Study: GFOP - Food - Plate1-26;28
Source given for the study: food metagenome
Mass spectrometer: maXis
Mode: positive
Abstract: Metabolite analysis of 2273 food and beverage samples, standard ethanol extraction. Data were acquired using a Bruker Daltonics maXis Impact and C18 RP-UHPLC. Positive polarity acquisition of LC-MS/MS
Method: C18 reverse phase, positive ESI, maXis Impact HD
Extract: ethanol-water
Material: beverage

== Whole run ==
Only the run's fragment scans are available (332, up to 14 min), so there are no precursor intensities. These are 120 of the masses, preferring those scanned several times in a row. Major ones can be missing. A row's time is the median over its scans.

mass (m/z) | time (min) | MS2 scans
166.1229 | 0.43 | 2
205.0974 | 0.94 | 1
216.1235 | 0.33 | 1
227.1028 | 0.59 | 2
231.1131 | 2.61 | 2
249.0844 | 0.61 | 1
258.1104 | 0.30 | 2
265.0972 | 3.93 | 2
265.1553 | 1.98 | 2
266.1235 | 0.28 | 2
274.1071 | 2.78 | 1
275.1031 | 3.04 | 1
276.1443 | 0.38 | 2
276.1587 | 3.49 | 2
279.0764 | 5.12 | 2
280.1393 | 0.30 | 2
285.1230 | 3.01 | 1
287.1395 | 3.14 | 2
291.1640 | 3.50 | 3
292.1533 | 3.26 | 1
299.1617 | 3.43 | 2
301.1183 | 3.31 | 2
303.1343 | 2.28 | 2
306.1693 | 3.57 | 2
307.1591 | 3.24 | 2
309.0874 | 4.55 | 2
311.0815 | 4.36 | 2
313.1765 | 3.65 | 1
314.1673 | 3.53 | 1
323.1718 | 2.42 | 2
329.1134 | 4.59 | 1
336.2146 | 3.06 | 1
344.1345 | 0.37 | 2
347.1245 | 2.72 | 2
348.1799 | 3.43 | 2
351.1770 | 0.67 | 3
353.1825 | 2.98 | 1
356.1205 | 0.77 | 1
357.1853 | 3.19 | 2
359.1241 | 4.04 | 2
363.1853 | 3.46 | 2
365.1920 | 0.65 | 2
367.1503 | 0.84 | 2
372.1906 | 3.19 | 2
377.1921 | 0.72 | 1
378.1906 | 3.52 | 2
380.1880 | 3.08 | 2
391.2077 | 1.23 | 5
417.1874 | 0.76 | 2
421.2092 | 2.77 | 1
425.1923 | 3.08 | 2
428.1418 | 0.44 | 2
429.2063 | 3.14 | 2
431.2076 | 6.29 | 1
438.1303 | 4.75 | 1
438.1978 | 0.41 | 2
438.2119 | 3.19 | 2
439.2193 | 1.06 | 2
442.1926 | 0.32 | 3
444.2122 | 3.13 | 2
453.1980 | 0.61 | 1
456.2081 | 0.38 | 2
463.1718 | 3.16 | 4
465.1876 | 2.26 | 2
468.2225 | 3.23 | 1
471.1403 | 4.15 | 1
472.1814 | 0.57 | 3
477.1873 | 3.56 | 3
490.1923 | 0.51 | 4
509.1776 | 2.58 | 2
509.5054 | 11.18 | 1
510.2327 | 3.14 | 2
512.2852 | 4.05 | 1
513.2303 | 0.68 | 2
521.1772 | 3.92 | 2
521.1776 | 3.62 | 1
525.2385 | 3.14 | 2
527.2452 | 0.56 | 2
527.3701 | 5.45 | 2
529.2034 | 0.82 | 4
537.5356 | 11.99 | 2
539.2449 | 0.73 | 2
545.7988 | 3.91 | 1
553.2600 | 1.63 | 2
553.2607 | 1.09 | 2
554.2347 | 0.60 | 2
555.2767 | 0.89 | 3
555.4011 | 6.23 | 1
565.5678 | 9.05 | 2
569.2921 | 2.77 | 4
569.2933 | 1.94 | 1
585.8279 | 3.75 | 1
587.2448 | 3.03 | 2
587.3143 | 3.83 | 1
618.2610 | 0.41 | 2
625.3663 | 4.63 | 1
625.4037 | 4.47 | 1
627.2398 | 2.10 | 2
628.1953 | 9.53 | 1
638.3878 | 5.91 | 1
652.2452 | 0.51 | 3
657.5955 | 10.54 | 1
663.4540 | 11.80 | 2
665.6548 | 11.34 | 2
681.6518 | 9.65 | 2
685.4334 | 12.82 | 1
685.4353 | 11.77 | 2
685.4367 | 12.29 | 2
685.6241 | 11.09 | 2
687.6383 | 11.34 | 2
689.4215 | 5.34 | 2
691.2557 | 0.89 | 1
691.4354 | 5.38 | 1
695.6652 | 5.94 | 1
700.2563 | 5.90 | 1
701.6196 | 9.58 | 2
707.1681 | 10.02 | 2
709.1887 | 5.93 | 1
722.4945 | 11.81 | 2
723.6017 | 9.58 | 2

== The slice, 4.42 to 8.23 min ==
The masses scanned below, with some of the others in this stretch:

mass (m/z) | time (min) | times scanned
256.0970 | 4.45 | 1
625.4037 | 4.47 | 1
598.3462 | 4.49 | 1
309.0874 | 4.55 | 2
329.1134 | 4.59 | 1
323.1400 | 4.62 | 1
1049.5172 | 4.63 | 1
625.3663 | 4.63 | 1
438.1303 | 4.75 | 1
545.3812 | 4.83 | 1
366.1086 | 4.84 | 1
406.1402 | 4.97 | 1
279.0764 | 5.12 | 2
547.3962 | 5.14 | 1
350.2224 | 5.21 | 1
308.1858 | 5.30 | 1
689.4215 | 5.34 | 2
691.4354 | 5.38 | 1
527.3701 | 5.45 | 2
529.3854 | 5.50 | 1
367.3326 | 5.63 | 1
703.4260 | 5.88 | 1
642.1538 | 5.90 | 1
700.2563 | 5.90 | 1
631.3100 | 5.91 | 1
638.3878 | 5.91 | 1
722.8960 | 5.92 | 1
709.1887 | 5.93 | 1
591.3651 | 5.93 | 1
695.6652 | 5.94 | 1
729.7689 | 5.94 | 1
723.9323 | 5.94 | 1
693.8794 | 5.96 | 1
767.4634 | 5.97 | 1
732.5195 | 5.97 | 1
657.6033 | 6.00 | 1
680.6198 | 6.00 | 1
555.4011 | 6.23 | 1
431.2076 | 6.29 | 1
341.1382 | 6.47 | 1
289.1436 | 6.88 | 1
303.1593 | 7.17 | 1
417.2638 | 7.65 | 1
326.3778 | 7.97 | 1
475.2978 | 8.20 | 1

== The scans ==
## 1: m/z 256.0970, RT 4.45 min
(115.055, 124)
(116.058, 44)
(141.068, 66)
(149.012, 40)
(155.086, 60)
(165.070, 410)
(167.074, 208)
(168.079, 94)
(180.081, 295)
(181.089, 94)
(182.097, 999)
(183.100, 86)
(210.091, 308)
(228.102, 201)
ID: Tentatively O=Cc1ccc2n1C(Cc1ccccc1)C(=O)OC2 (C15H13NO3, [M+H]+).
Peak assignments: 115.055: C9H7+ | 155.086: C12H11+ | 165.070: C13H9+ (C2H5NO3 lost) | 167.074: C12H9N+• | 180.081: C13H10N+ (C2H4O3 lost) | 182.097: C13H12N+ (C2H2O3 lost) | 210.091: C14H12NO+ (CH2O2 lost) | 228.102: C14H14NO2+ (CO lost)
Ranked candidates for C15H13NO3 [M+H]+: O=Cc1ccc2n1C(Cc1ccccc1)C(=O)OC2 55% | O=C(O)Cc1cc2c([nH]1)C(=O)c1ccccc1CC2 4% | not listed 41%

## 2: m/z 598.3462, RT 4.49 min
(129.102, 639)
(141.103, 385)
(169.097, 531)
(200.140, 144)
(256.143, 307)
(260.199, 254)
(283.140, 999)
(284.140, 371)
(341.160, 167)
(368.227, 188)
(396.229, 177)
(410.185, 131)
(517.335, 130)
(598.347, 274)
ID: Small ions: 169.097 C8H13N2O2+, 141.103 C7H13N2O+, 129.102 C6H13N2O+. No formula scored well. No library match.

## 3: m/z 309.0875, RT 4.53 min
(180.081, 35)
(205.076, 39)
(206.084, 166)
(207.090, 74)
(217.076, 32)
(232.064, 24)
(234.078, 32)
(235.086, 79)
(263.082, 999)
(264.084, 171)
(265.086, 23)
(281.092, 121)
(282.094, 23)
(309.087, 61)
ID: [M+H]+ of C17H12N2O4, probably Flazin, O=C(O)c1cc2c([nH]c3ccccc32)c(-c2ccc(CO)o2)n1.
Peak assignments: 206.084: C14H10N2+• | 235.086: C15H11N2O+ (C2H2O3 lost) | 263.082: C16H11N2O2+ (CH2O2 lost) | 309.087: precursor
Ranked candidates for C17H12N2O4 [M+H]+: Flazin, O=C(O)c1cc2c([nH]c3ccccc32)c(-c2ccc(CO)o2)n1 81% | not listed 19%

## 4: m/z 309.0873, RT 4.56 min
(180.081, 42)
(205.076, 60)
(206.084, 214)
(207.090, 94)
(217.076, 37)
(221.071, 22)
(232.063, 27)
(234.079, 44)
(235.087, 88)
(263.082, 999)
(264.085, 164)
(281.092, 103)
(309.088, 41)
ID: [M+H]+ of C17H12N2O4, probably Flazin, O=C(O)c1cc2c([nH]c3ccccc32)c(-c2ccc(CO)o2)n1. Class: Harmala alkaloids.
Peak assignments: 180.081: C13H10N+ | 205.076: C14H9N2+ | 206.084: C14H10N2+• | 235.087: C15H11N2O+ (C2H2O3 lost) | 263.082: C16H11N2O2+ (CH2O2 lost) | 281.092: C16H13N2O3+ (CO lost) | 309.088: precursor
Ranked candidates for C17H12N2O4 [M+H]+: Flazin, O=C(O)c1cc2c([nH]c3ccccc32)c(-c2ccc(CO)o2)n1 81% | not listed 19%

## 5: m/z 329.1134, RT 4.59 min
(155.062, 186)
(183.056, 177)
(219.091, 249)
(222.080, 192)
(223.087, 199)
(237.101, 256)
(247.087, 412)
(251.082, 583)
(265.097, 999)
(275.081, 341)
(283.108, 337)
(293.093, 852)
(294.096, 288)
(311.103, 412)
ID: C17H17N2O5+; most likely C17H16N2O5 as [M+H]+. No structure assigned.
Peak assignments: 183.056: C11H7N2O+ | 222.080: C14H10N2O+• | 223.087: C14H11N2O+ | 247.087: C16H11N2O+ | 251.082: C15H11N2O2+ (C2H6O3 lost) | 265.097: C16H13N2O2+ (CH2O2 + H2O lost) | 283.108: C16H15N2O3+ (CH2O2 lost) | 293.093: C17H13N2O3+ (2 H2O lost) | 311.103: C17H15N2O4+ (H2O lost)
Ranked candidates for C17H16N2O5 [M+H]+: O=C(O)c1cc2c([nH]c3ccccc32)c(C(=O)CCC(O)CO)n1 (in silico) 17% | not listed 83%

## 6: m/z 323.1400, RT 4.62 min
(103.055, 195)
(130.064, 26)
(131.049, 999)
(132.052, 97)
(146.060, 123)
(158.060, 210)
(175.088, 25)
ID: Tentatively O=C(C=Cc1ccccc1)NCCC1(O)C(=O)Nc2ccccc21 (C19H18N2O3, [M+H]+).
Peak assignments: 103.055: C8H7+ | 131.049: C9H7O+ | 146.060: C9H8NO+ | 158.060: C10H8NO+
Ranked candidates for C19H18N2O3 [M+H]+: O=C(C=Cc1ccccc1)NCCC1(O)C(=O)Nc2ccccc21 68% | not listed 32%

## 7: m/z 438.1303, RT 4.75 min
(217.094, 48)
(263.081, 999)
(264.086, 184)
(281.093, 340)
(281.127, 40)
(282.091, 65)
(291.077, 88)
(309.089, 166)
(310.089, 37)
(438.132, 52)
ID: C22H20N3O7+; most likely C22H19N3O7 as [M+H]+. No structure assigned.
Peak assignments: 263.081: C16H11N2O2+ | 281.093: C16H13N2O3+ | 282.091: C20H12NO+ | 291.077: C17H11N2O3+ | 438.132: precursor
Ranked candidates for C22H19N3O7 [M+H]+: O=C(O)CCC(NC(=O)c1cc2c([nH]c3ccccc32)c(-c2ccc(CO)o2)n1)C(=O)O (in silico) 21% | not listed 79%

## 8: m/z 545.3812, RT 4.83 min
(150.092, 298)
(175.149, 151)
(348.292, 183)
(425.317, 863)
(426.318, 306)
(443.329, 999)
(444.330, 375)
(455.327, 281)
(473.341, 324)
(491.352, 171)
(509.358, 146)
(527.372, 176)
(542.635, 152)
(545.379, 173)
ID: Neutral losses: H2O to 527.372. No formula scored well. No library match.

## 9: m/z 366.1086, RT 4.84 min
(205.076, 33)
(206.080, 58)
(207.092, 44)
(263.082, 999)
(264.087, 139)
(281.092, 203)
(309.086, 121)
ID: C19H16N3O5+; most likely C19H15N3O5 as [M+H]+. No structure assigned.
Peak assignments: 207.092: C14H11N2+ | 263.082: C16H11N2O2+ | 281.092: C16H13N2O3+ (C3H3NO2 lost)
Ranked candidates for C19H15N3O5 [M+H]+: O=C(O)CNC(=O)c1cc2c([nH]c3ccccc32)c(-c2ccc(CO)o2)n1 (in silico) 14% | O=C(O)CNC(=O)c1nc(-c2ccc(Oc3ccccc3)cn2)ccc1O 11% | not listed 75%

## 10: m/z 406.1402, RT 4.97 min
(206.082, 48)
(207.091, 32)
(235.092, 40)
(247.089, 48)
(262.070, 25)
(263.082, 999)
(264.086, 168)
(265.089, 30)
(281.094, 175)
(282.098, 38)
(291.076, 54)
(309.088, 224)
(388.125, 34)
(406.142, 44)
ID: C22H20N3O5+; most likely C22H19N3O5 as [M+H]+. No structure assigned.
Peak assignments: 206.082: C11H12NO3+ | 263.082: C16H11N2O2+ | 291.076: C17H11N2O3+ | 309.088: C17H13N2O4+ (C5H7NO lost) | 406.142: precursor
Ranked candidates for C22H19N3O5 [M+H]+: O=C(O)C1CCCN1C(=O)c1cc2c([nH]c3ccccc32)c(-c2ccc(CO)o2)n1 (in silico) 21% | not listed 79%

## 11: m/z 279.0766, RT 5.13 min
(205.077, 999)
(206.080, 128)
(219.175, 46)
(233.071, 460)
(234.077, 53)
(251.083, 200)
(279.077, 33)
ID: C16H11N2O3+; most likely C16H10N2O3 as [M+H]+. No structure assigned.
Peak assignments: 205.077: C14H9N2+ (C2H2O3 lost) | 233.071: C15H9N2O+ (CH2O2 lost) | 251.083: C15H11N2O2+ (CO lost) | 279.077: precursor
Ranked candidates for C16H10N2O3 [M+H]+: 1-(furan-3-yl)-9H-pyrido[3,4-b]indole-3-carboxylic acid, O=C(O)c1cc2c([nH]c3ccccc32)c(-c2ccoc2)n1 17% | Dehydroxymethylflazine, O=C(O)c1cc2c([nH]c3ccccc32)c(-c2ccco2)n1 15% | not listed 68%

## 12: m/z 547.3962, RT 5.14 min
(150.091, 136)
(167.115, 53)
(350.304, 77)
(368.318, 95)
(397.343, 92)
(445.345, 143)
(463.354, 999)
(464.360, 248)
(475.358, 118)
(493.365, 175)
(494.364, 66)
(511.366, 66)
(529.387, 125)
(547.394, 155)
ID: C28H55N2O8+; most likely C28H54N2O8 as [M+H]+. No structure assigned.
Peak assignments: 150.091: C9H12NO+ | 368.318: C22H42NO3+ | 397.343: C23H45N2O3+ | 463.354: C27H47N2O4+ | 493.365: C28H49N2O5+ (3 H2O lost) | 529.387: C28H53N2O7+ (H2O lost) | 547.394: precursor

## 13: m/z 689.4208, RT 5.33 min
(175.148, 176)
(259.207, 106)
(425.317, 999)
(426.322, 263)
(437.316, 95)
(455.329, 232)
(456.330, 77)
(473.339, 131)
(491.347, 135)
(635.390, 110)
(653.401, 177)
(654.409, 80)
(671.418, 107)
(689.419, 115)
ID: Neutral losses: 2 H2O to 653.401, 3 H2O to 635.390. No formula scored well. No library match.

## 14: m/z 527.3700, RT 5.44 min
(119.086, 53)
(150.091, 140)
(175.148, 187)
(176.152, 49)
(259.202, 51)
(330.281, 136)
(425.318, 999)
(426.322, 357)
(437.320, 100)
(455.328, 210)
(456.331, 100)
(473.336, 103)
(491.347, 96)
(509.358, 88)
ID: C28H51N2O7+; most likely C28H50N2O7 as [M+H]+. No structure assigned.
Peak assignments: 119.086: C9H11+ | 150.091: C9H12NO+ | 175.148: C13H19+ | 259.202: C13H27N2O3+ | 425.318: C27H41N2O2+ | 455.328: C28H43N2O3+ | 509.358: C28H49N2O6+ (H2O lost)

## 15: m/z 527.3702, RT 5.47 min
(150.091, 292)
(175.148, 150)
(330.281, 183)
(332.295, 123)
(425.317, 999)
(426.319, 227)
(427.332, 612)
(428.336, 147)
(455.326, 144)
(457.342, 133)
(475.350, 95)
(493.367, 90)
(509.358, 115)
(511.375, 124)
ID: C28H51N2O7+; most likely C28H50N2O7 as [M+H]+. No structure assigned. A better scan would help confirm this.
Peak assignments: 150.091: C9H12NO+ | 175.148: C13H19+ | 332.295: C22H38NO+ | 425.317: C27H41N2O2+ | 427.332: C27H43N2O2+ | 455.326: C25H45NO6+• | 509.358: C28H49N2O6+ (H2O lost)

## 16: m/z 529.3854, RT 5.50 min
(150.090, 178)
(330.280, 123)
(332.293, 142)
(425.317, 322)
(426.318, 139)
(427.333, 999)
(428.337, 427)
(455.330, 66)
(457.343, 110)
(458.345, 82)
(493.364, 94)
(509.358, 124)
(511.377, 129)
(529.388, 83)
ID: Best ion formula, uncertain: C28H53N2O7+.
Peak assignments: 425.317: C27H41N2O2+ | 427.333: C27H43N2O2+ | 457.343: C28H45N2O3+ | 493.364: C28H49N2O5+ (2 H2O lost) | 511.377: C28H51N2O6+ (H2O lost) | 529.388: precursor

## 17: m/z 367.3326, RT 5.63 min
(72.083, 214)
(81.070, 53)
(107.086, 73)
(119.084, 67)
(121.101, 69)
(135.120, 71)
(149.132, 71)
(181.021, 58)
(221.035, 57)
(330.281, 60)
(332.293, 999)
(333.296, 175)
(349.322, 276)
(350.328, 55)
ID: Best ion formula, uncertain: C22H43N2O2+. A better scan would help confirm this.

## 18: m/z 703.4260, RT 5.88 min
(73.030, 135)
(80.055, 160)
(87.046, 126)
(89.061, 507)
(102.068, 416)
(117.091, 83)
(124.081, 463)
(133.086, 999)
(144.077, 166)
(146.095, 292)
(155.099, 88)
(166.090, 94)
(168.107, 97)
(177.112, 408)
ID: Small ions: 144.077 C5H10N3O2+, 133.086 C6H13O3+. Possible markers: 133.086 (polyethylene glycol unit). No formula scored well. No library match.

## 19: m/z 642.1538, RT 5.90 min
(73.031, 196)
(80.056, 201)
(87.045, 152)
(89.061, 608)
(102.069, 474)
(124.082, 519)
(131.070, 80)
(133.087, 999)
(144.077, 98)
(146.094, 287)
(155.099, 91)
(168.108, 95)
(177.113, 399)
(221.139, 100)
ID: Small ions: 144.077 C5H10N3O2+, 133.087 C6H13O3+, 131.070 C6H11O3+. Possible markers: 133.087 (polyethylene glycol unit). No formula scored well. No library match.

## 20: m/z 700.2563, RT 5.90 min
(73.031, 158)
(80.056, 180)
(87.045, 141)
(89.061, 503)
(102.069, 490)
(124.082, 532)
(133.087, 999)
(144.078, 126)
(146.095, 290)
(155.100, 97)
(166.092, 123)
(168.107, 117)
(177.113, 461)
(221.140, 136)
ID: Small ions: 144.078 C5H10N3O2+. No formula scored well. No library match.

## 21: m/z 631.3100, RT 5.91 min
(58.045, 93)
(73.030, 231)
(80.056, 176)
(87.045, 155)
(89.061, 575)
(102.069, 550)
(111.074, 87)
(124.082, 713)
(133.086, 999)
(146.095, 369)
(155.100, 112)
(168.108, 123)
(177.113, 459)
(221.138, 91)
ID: Small ions: 133.086 C6H13O3+, 87.045 C4H7O2+. Possible markers: 133.086 (polyethylene glycol unit). No formula scored well. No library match.

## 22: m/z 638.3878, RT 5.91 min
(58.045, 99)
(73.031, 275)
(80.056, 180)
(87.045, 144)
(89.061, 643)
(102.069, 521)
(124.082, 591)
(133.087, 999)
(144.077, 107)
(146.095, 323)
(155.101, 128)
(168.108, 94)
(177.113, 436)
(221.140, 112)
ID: Small ions: 144.077 C5H10N3O2+, 133.087 C6H13O3+. Possible markers: 133.087 (polyethylene glycol unit). No formula scored well. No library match.

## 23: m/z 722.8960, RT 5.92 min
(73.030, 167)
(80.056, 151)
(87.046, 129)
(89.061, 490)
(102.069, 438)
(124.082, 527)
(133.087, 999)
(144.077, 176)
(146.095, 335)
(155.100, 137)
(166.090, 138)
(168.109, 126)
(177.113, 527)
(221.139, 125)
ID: Small ions: 144.077 C5H10N3O2+. No formula scored well. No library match.

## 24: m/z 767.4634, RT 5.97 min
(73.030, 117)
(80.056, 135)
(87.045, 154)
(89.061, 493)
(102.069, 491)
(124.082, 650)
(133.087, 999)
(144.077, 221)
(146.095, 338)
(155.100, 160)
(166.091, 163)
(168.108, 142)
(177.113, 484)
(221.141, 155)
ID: Best ion formula, uncertain: C34H71O18+.

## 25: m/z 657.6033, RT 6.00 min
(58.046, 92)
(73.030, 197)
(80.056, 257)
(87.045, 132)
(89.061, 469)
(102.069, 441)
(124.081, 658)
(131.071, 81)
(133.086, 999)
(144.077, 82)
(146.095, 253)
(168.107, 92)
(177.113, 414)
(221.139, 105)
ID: The ion is C40H81O6+. Class: Fatty Acyls.
Peak assignments: 131.071: C6H11O3+

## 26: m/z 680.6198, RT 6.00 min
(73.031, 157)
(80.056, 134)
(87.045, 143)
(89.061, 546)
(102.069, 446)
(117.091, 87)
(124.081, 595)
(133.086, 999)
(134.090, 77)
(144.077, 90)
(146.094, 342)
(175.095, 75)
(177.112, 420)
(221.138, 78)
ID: Small ions: 144.077 C5H10N3O2+, 133.086 C6H13O3+, 117.091 C6H13O2+. Possible markers: 133.086 (polyethylene glycol unit). No formula scored well. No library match.

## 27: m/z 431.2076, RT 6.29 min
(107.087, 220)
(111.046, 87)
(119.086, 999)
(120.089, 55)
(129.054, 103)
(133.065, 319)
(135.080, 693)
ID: Best ion formula, uncertain: C24H31O7+. A better scan would help confirm this.
Peak assignments: 119.086: C9H11+ | 129.054: C6H9O3+ | 133.065: C9H9O+ | 135.080: C9H11O+

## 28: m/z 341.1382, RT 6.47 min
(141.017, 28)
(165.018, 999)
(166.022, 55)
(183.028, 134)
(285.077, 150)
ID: [M+H]+ of C20H20O5; probably 6-Prenylnaringenin, CC(C)=CCc1c(O)cc2c(c1O)C(=O)CC(c1ccc(O)cc1)O2 or a near isomer. Class: Flavonoids.
Peak assignments: 165.018: C8H5O4+ | 183.028: C8H7O5+ | 285.077: C16H13O5+ (C4H8 lost)

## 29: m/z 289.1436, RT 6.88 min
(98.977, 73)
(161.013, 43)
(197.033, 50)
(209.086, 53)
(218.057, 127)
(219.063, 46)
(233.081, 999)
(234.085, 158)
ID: The ion is C17H21O4+.
Peak assignments: 218.057: C12H10O4+• | 233.081: C13H13O4+ (C4H8 lost)
Ranked candidates for C17H20O4 [M+H]+: 2,6-dimethoxy-5-methyl-3-(3-methylbut-2-enyl)chromen-4-one, COc1ccc2oc(OC)c(CC=C(C)C)c(=O)c2c1C 11% | CC(C)=CCc1c(O)cc2oc(C(C)C)cc(=O)c2c1O 6% | not listed 83%

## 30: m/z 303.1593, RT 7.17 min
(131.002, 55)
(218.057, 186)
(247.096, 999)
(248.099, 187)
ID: C18H23O4+; most likely C18H22O4 as [M+H]+. No structure assigned.
Peak assignments: 218.057: C12H10O4+• | 247.096: C14H15O4+ (C4H8 lost)
Ranked candidates for C18H22O4 [M+H]+: CCC(C)c1cc(=O)c2c(O)cc(O)c(CC=C(C)C)c2o1 21% | terbucromil, CC(C)(C)c1cc(C(C)(C)C)c2oc(C(=O)O)cc(=O)c2c1 4% | not listed 75%

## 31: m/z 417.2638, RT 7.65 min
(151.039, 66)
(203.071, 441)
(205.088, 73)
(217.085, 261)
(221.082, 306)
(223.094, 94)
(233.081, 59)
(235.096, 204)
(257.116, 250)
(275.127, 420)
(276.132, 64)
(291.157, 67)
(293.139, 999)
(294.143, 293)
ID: Best ion formula, uncertain: C25H37O5+. Another ion of the same compound would help confirm this.
Peak assignments: 151.039: C8H7O3+ | 203.071: C12H11O3+ | 221.082: C12H13O4+ | 233.081: C13H13O4+ | 293.139: C16H21O5+

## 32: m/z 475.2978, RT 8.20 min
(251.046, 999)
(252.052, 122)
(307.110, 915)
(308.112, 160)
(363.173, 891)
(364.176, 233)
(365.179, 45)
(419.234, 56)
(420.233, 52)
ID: C28H44O4P+; most likely C28H43O4P as [M+H]+. No structure assigned. Class: Organic phosphoric acids and derivatives.
Peak assignments: 307.110: C16H20O4P+ | 363.173: C20H28O4P+

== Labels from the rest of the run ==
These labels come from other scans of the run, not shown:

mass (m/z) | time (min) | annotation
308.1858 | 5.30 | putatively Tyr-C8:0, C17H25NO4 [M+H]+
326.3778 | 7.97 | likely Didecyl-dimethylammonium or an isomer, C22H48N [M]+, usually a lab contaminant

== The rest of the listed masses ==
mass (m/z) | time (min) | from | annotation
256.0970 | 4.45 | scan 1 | tentatively O=Cc1ccc2n1C(Cc1ccccc1)C(=O)OC2, C15H13NO3 [M+H]+
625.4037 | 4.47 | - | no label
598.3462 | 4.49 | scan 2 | no label
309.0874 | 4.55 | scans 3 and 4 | likely Flazin, C17H12N2O4 [M+H]+
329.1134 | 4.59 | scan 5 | probably C17H16N2O5 [M+H]+
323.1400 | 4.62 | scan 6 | tentatively O=C(C=Cc1ccccc1)NCCC1(O)C(=O)Nc2ccccc21, C19H18N2O3 [M+H]+
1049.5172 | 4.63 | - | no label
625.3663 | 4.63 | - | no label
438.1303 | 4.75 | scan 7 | probably C22H19N3O7 [M+H]+
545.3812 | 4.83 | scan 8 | no label
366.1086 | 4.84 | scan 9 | probably C19H15N3O5 [M+H]+
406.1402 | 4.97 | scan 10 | probably C22H19N3O5 [M+H]+
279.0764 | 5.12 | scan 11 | probably C16H10N2O3 [M+H]+
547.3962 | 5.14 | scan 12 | probably C28H54N2O8 [M+H]+
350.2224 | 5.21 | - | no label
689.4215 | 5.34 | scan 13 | no label
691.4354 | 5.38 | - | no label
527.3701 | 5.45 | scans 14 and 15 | probably C28H50N2O7 [M+H]+
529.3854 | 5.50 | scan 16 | tentatively C28H53N2O7+
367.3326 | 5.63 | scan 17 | tentatively C22H43N2O2+
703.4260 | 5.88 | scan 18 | no label
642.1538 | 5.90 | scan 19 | no label
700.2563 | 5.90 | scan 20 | no label
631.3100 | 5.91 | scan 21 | no label
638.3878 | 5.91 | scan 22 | no label
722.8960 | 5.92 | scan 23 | no label
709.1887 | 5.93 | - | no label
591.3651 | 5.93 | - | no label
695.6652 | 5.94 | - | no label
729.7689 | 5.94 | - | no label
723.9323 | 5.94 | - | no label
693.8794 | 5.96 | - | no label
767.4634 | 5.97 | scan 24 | tentatively C34H71O18+
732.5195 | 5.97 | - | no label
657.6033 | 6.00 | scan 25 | C40H81O6+
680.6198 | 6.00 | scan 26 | no label
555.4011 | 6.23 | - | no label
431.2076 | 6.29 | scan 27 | tentatively C24H31O7+
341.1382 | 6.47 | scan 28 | likely 6-Prenylnaringenin or an isomer, C20H20O5 [M+H]+
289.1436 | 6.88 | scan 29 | C17H21O4+
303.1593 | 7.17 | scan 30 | probably C18H22O4 [M+H]+
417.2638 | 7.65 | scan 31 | tentatively C25H37O5+
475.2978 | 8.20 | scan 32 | probably C28H43O4P [M+H]+